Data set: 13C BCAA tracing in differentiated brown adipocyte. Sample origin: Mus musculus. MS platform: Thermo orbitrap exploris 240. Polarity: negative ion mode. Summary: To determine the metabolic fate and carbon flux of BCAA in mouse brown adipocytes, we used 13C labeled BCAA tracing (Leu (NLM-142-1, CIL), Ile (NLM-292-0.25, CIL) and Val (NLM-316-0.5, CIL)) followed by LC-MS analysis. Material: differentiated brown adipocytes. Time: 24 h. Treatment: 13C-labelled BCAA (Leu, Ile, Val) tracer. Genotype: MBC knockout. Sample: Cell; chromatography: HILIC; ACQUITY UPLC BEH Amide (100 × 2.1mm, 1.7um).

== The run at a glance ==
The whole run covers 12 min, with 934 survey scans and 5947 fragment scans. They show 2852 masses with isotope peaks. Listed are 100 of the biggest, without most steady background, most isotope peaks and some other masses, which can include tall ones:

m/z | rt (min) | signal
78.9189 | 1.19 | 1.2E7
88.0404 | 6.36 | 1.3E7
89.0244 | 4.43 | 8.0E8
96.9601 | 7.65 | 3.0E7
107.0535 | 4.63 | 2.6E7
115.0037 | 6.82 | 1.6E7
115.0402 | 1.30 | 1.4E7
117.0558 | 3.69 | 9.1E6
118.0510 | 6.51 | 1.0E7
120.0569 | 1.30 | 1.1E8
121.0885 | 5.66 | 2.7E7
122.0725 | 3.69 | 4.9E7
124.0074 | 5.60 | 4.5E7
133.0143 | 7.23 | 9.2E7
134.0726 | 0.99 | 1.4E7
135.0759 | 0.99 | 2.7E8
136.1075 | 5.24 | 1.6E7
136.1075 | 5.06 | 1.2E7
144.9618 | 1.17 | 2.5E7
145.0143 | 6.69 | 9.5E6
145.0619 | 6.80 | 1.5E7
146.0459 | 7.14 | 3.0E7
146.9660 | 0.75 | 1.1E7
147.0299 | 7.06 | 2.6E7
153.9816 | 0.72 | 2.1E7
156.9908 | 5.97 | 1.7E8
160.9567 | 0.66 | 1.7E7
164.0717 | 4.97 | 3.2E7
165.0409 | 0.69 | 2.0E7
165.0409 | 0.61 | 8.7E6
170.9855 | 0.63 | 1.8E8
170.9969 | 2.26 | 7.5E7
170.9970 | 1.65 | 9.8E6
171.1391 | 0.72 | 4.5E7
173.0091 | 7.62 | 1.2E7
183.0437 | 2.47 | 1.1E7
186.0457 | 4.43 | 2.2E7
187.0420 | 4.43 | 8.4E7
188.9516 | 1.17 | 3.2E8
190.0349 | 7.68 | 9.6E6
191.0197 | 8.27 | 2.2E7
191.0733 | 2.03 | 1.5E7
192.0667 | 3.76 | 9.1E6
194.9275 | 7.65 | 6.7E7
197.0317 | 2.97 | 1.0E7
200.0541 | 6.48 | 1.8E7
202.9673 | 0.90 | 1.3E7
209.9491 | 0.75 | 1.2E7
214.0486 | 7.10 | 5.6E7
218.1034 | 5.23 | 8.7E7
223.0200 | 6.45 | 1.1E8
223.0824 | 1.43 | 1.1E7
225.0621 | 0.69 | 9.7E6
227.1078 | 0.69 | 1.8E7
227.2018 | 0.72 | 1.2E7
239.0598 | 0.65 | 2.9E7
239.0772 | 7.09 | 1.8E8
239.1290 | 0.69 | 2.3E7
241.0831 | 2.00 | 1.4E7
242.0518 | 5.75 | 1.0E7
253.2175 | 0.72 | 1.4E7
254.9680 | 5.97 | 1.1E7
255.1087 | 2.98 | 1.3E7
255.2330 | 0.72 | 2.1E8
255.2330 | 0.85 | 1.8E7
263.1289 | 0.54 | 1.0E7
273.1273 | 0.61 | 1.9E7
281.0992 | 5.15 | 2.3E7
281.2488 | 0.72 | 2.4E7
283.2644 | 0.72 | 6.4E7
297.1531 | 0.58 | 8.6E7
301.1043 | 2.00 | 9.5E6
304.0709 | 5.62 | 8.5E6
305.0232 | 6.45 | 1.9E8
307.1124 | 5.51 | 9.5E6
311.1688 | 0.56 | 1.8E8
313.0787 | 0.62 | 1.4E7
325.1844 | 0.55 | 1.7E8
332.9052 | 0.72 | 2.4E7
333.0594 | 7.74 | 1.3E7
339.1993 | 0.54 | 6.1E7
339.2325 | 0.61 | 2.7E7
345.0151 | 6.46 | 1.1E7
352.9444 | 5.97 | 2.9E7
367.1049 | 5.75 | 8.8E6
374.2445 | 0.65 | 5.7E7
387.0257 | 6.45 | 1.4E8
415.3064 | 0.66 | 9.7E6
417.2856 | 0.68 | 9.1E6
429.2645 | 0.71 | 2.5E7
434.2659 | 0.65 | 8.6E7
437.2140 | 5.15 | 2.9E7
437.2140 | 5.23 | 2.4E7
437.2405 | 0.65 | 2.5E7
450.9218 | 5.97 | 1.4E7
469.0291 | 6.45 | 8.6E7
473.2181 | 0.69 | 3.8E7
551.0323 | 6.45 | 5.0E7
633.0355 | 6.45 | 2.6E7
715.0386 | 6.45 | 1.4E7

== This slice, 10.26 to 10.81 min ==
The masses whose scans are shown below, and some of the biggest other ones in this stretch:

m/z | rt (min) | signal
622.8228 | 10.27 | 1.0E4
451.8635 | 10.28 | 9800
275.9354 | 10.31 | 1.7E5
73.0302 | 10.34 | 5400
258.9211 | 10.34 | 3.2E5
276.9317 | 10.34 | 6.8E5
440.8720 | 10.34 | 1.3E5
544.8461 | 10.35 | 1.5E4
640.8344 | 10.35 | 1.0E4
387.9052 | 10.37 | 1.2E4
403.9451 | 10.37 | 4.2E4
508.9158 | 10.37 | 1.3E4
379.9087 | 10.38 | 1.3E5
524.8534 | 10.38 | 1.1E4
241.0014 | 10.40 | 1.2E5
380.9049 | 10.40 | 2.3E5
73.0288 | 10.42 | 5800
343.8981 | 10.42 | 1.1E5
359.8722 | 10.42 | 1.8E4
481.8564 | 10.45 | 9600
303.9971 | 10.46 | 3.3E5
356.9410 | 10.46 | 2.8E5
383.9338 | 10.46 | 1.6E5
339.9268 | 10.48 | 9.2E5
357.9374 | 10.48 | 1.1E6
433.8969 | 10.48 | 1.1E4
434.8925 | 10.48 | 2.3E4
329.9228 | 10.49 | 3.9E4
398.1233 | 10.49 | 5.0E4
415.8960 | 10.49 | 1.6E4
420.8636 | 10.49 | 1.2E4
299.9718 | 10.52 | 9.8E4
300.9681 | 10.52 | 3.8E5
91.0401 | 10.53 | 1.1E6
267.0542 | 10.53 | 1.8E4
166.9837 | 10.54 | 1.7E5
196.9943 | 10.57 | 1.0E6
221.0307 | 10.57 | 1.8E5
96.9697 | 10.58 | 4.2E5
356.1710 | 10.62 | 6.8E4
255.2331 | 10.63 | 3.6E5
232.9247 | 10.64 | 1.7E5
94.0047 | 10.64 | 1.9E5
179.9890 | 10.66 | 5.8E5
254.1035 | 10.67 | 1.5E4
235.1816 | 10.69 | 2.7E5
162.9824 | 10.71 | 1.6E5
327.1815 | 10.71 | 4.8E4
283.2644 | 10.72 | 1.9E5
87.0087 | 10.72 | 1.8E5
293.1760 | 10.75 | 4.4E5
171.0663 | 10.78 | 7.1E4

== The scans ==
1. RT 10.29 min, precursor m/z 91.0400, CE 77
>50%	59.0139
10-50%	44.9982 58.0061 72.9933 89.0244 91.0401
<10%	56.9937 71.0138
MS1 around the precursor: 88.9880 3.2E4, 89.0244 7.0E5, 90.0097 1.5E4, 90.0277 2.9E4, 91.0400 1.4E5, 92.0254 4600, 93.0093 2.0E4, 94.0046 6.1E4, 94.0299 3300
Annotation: Tentatively Glycerol, OCC(O)CO (C3H8O3, [M-H]-). Confidence 0.67. Likely class: Organooxygen compounds.
Possible structures for C3H8O3 [M-H]- (probability): Glycerol, OCC(O)CO, p=0.67; none of these, p=0.33
Peaks: 44.9982: CHO2- loss of C2H6O; 59.0139: C2H3O2- loss of CH4O; 91.0401: precursor

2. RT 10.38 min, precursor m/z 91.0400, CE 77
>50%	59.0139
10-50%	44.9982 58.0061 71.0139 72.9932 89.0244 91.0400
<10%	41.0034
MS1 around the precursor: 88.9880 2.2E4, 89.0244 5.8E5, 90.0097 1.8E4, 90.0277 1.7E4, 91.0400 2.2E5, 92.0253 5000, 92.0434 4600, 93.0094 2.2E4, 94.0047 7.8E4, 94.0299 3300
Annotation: Tentatively Glycerol, OCC(O)CO (C3H8O3, [M-H]-). Confidence 0.67. Likely class: Organooxygen compounds.
Possible structures for C3H8O3 [M-H]- (probability): Glycerol, OCC(O)CO, p=0.67; none of these, p=0.33
Peaks: 41.0034: C2HO-; 44.9982: CHO2- loss of C2H6O; 59.0139: C2H3O2- loss of CH4O; 91.0400: precursor

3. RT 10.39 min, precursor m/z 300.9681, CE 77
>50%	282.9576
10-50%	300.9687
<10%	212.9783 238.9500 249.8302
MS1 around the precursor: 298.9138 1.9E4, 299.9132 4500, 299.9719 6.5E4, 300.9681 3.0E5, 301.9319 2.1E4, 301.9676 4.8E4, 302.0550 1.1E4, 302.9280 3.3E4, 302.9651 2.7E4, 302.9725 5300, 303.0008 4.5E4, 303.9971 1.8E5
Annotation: Likely inorganic or metal-containing ion. Confidence 0.65.

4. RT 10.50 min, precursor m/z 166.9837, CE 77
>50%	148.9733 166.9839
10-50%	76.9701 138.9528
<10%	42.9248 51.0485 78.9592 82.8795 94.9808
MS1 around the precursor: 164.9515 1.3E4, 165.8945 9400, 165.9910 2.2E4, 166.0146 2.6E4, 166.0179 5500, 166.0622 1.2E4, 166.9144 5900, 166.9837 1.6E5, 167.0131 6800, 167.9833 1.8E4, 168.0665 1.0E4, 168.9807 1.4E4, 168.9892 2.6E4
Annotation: Likely inorganic or metal-containing ion. Confidence 0.80.

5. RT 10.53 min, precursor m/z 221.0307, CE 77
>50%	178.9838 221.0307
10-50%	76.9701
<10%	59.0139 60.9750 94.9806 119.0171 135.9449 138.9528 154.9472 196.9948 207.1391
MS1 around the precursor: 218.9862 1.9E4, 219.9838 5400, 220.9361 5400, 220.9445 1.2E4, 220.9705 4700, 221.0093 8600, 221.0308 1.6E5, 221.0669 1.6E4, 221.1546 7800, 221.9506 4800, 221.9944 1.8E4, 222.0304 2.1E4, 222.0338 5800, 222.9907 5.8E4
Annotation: Likely inorganic or metal-containing ion. Confidence 0.80.

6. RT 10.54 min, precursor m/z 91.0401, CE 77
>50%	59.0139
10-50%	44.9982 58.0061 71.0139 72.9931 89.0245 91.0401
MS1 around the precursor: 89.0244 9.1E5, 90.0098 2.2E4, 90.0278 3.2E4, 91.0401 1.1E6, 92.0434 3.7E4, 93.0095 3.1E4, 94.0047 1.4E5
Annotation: Tentatively Glycerol, OCC(O)CO (C3H8O3, [M-H]-). Confidence 0.67. Likely class: Organooxygen compounds.
Possible structures for C3H8O3 [M-H]- (probability): Glycerol, OCC(O)CO, p=0.67; none of these, p=0.33
Peaks: 44.9982: CHO2- loss of C2H6O; 59.0139: C2H3O2- loss of CH4O; 91.0401: precursor

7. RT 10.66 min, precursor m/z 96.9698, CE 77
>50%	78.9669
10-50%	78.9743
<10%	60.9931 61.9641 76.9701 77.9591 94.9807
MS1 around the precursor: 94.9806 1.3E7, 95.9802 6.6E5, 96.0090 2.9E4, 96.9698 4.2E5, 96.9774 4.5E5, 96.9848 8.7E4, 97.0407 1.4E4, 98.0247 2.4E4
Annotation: Likely inorganic or metal-containing ion. Confidence 0.80. The spectrum may be mixed.

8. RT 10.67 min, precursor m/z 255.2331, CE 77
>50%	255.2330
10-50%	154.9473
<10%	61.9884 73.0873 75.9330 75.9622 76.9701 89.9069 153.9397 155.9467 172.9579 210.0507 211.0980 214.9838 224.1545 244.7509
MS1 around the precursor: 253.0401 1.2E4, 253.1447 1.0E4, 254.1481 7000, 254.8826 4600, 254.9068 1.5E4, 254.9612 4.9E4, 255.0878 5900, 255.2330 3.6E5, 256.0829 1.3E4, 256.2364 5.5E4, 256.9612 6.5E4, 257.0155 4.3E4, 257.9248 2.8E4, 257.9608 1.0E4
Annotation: Composition C16H31O2-; not identified further.

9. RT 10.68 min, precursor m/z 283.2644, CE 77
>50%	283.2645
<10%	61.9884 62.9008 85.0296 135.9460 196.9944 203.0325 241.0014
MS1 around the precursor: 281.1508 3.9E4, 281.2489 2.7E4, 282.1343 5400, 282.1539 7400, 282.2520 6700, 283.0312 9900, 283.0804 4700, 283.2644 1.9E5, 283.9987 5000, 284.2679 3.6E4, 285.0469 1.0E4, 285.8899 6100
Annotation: Best ion formula, uncertain: C18H35O2-.

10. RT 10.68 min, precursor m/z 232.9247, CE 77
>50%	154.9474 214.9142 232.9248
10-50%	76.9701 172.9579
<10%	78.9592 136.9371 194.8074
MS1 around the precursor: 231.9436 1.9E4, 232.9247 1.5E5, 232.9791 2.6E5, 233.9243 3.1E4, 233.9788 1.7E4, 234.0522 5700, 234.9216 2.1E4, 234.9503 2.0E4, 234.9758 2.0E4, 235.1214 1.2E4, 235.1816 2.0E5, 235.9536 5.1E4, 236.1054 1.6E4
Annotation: Likely inorganic or metal-containing ion. Confidence 0.80. The spectrum may be mixed.

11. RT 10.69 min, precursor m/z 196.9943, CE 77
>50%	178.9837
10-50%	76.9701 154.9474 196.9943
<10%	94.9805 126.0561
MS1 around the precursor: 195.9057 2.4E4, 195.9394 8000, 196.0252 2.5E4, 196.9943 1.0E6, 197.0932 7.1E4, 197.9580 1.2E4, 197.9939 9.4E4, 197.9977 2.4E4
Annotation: Likely inorganic or metal-containing ion. Confidence 0.80.

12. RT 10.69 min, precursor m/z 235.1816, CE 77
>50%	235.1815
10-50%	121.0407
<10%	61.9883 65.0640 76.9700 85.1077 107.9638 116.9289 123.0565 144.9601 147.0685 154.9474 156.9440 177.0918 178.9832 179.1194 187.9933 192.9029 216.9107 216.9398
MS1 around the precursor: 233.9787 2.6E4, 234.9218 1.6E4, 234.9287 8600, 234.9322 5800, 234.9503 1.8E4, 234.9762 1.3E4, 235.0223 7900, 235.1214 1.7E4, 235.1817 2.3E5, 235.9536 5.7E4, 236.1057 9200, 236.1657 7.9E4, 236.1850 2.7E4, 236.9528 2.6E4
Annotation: Candidate ion formulas, none certain: C14H23N2O-, score 0.34. Neutral losses: C4H8 to 179.1194. Fragments with one fitting formula: 123.0565 C6H7N2O-.

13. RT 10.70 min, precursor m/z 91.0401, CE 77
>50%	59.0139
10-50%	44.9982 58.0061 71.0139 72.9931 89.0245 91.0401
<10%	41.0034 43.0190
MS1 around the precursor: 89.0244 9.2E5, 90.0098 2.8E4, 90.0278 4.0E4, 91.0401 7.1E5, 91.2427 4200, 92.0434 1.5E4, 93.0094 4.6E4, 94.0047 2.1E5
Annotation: Tentatively Glycerol, OCC(O)CO (C3H8O3, [M-H]-). Confidence 0.67. Likely class: Organooxygen compounds.
Possible structures for C3H8O3 [M-H]- (probability): Glycerol, OCC(O)CO, p=0.67; none of these, p=0.33
Peaks: 44.9982: CHO2- loss of C2H6O; 59.0139: C2H3O2- loss of CH4O; 91.0401: precursor

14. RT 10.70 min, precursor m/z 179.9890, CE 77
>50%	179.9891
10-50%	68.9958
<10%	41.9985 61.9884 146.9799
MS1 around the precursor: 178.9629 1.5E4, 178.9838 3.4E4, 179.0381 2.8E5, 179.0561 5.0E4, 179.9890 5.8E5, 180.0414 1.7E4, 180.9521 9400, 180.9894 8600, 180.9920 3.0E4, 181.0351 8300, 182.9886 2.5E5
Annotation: C3F6NO-; most likely C3HF6NO as [M-H]-. No structure assigned. Confidence 0.79.
Possible structures for C3HF6NO [M-H]- (probability): N-(1,1,1,3,3,3-hexafluoropropan-2-ylidene)hydroxylamine, ON=C(C(F)(F)F)C(F)(F)F, p=0.29; 2,2,2-trifluoro-N-(trifluoromethyl)acetamide, O=C(NC(F)(F)F)C(F)(F)F, p=0.28; none of these, p=0.43
Peaks: 41.9985: CNO- loss of C2F6; 68.9958: CF3- loss of C2F3NO; 179.9891: precursor

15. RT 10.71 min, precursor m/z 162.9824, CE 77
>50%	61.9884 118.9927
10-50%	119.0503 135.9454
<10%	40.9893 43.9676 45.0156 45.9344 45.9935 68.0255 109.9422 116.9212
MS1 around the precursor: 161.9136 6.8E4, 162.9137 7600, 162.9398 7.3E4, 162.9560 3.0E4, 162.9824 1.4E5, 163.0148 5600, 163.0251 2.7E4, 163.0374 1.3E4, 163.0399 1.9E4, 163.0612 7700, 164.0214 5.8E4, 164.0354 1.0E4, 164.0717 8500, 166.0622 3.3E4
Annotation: Best ion formula, uncertain: C3F5O2-. This spectrum alone may not be enough to confirm it. Some main peaks are unassigned, so the spectrum may be mixed. The spectrum may be mixed.

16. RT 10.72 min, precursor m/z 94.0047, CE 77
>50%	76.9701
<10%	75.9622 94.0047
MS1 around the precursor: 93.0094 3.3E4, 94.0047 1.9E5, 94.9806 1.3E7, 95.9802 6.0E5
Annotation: Likely inorganic or metal-containing ion. Confidence 0.80.

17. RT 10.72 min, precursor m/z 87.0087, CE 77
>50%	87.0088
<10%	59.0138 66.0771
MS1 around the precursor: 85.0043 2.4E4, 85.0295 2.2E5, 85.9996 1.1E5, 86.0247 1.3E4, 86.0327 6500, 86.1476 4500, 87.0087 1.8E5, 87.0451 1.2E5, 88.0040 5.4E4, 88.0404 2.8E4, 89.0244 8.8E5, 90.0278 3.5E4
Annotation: Composition C3H3O3-; not identified further. A better scan would help confirm this. Confidence 0.96.
Peaks: 59.0138: C2H3O2- loss of CO; 87.0088: precursor

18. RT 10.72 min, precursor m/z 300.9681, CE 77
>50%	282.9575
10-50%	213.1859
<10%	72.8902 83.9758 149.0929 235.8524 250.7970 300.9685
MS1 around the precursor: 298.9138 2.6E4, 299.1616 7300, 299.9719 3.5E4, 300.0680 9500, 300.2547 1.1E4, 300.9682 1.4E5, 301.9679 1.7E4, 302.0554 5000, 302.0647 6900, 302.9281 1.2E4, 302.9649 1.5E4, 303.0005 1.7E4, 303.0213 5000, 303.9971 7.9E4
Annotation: Likely inorganic or metal-containing ion. Confidence 0.65.

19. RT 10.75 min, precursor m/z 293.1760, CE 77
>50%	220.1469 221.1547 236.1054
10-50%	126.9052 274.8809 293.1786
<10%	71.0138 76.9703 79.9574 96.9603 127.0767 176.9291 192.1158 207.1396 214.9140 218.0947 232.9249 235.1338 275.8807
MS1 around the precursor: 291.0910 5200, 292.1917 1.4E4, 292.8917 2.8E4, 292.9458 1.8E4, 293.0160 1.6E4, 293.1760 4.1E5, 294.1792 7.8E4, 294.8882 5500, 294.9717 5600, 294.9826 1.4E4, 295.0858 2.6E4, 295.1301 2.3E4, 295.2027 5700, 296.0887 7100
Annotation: [M-H]- of C17H26O4; a weak lead is CC(C)(C)C1=CC(O)(CCC(=O)O)C=C(C(C)(C)C)C1=O or something close to it. Confidence 0.51.
Possible structures for C17H26O4 [M-H]- (probability): CC(C)(C)C1=CC(O)(CCC(=O)O)C=C(C(C)(C)C)C1=O, p=0.34; 2-(3,5-ditert-butyl-4-hydroxyphenoxy)propanoic acid, CC(Oc1cc(C(C)(C)C)c(O)c(C(C)(C)C)c1)C(=O)O, p=0.10; none of these, p=0.56
Peaks: 71.0138: C3H3O2-; 220.1469: C14H20O2-•; 221.1547: C14H21O2- loss of C3H4O2; 236.1054: C13H16O4-•; 293.1786: precursor

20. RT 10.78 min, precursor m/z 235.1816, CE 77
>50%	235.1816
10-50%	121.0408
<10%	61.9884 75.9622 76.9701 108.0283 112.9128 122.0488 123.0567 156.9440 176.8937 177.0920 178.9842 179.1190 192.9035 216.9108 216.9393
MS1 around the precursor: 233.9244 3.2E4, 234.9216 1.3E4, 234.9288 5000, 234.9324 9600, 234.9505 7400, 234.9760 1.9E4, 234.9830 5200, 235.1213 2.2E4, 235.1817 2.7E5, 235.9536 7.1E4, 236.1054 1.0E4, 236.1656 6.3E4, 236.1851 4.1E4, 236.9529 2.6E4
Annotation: Candidate ion formulas, none certain: C14H23N2O-, score 0.55. Under C14H23N2O-: assigned ions: 179.1190 C10H15N2O-, 123.0567 C6H7N2O-, 121.0408 C6H5N2O-. Neutral losses: C4H8 to 179.1190.

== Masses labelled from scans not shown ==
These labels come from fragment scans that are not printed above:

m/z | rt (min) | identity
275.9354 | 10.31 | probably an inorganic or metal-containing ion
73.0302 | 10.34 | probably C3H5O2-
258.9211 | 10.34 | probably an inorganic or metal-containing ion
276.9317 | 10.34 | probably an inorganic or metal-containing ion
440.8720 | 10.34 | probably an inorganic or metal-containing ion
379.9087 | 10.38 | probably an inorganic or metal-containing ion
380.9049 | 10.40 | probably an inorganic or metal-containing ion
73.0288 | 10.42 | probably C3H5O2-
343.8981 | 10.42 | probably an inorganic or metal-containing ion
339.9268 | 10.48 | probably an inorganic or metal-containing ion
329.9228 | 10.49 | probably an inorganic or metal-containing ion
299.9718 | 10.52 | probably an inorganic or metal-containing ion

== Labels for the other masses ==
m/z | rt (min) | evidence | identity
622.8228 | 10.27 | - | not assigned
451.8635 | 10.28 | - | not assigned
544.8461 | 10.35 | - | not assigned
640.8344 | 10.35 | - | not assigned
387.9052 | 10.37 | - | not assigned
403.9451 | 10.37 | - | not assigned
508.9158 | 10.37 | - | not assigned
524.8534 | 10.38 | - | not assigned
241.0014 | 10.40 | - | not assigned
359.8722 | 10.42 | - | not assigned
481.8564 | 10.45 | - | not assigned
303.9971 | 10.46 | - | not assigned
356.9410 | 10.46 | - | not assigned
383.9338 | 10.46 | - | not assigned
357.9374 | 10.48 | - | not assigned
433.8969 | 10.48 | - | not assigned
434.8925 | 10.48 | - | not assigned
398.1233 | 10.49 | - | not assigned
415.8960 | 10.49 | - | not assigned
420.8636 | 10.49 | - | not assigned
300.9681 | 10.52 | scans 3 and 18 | probably an inorganic or metal-containing ion
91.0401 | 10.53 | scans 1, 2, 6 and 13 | tentatively Glycerol, C3H8O3 [M-H]-
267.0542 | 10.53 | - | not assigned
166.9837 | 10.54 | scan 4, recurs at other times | probably an inorganic or metal-containing ion (perhaps background, or a peak's tail)
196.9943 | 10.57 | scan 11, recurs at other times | probably an inorganic or metal-containing ion (perhaps background, or a peak's tail)
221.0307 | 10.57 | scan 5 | probably an inorganic or metal-containing ion
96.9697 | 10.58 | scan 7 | probably an inorganic or metal-containing ion
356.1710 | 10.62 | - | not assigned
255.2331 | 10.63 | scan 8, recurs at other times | probably C16H31O2- (perhaps background, or a peak's tail)
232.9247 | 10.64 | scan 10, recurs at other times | probably an inorganic or metal-containing ion (perhaps background, or a peak's tail)
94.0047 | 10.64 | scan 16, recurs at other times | probably an inorganic or metal-containing ion (perhaps background, or a peak's tail)
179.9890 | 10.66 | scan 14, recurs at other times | probably C3HF6NO [M-H]- (perhaps background, or a peak's tail)
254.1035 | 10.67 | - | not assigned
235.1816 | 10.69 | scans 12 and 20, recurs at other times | not assigned (perhaps background, or a peak's tail)
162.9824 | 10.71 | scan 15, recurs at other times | tentatively C3F5O2- (the spectrum may be mixed) (perhaps background, or a peak's tail)
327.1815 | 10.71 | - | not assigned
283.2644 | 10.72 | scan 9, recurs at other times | tentatively C18H35O2- (perhaps background, or a peak's tail)
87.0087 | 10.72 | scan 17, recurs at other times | probably C3H3O3- (perhaps background, or a peak's tail)
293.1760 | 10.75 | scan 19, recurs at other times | tentatively CC(C)(C)C1=CC(O)(CCC(=O)O)C=C(C(C)(C)C)C1=O or an isomer, C17H26O4 [M-H]-, usually a lab contaminant (perhaps background, or a peak's tail)
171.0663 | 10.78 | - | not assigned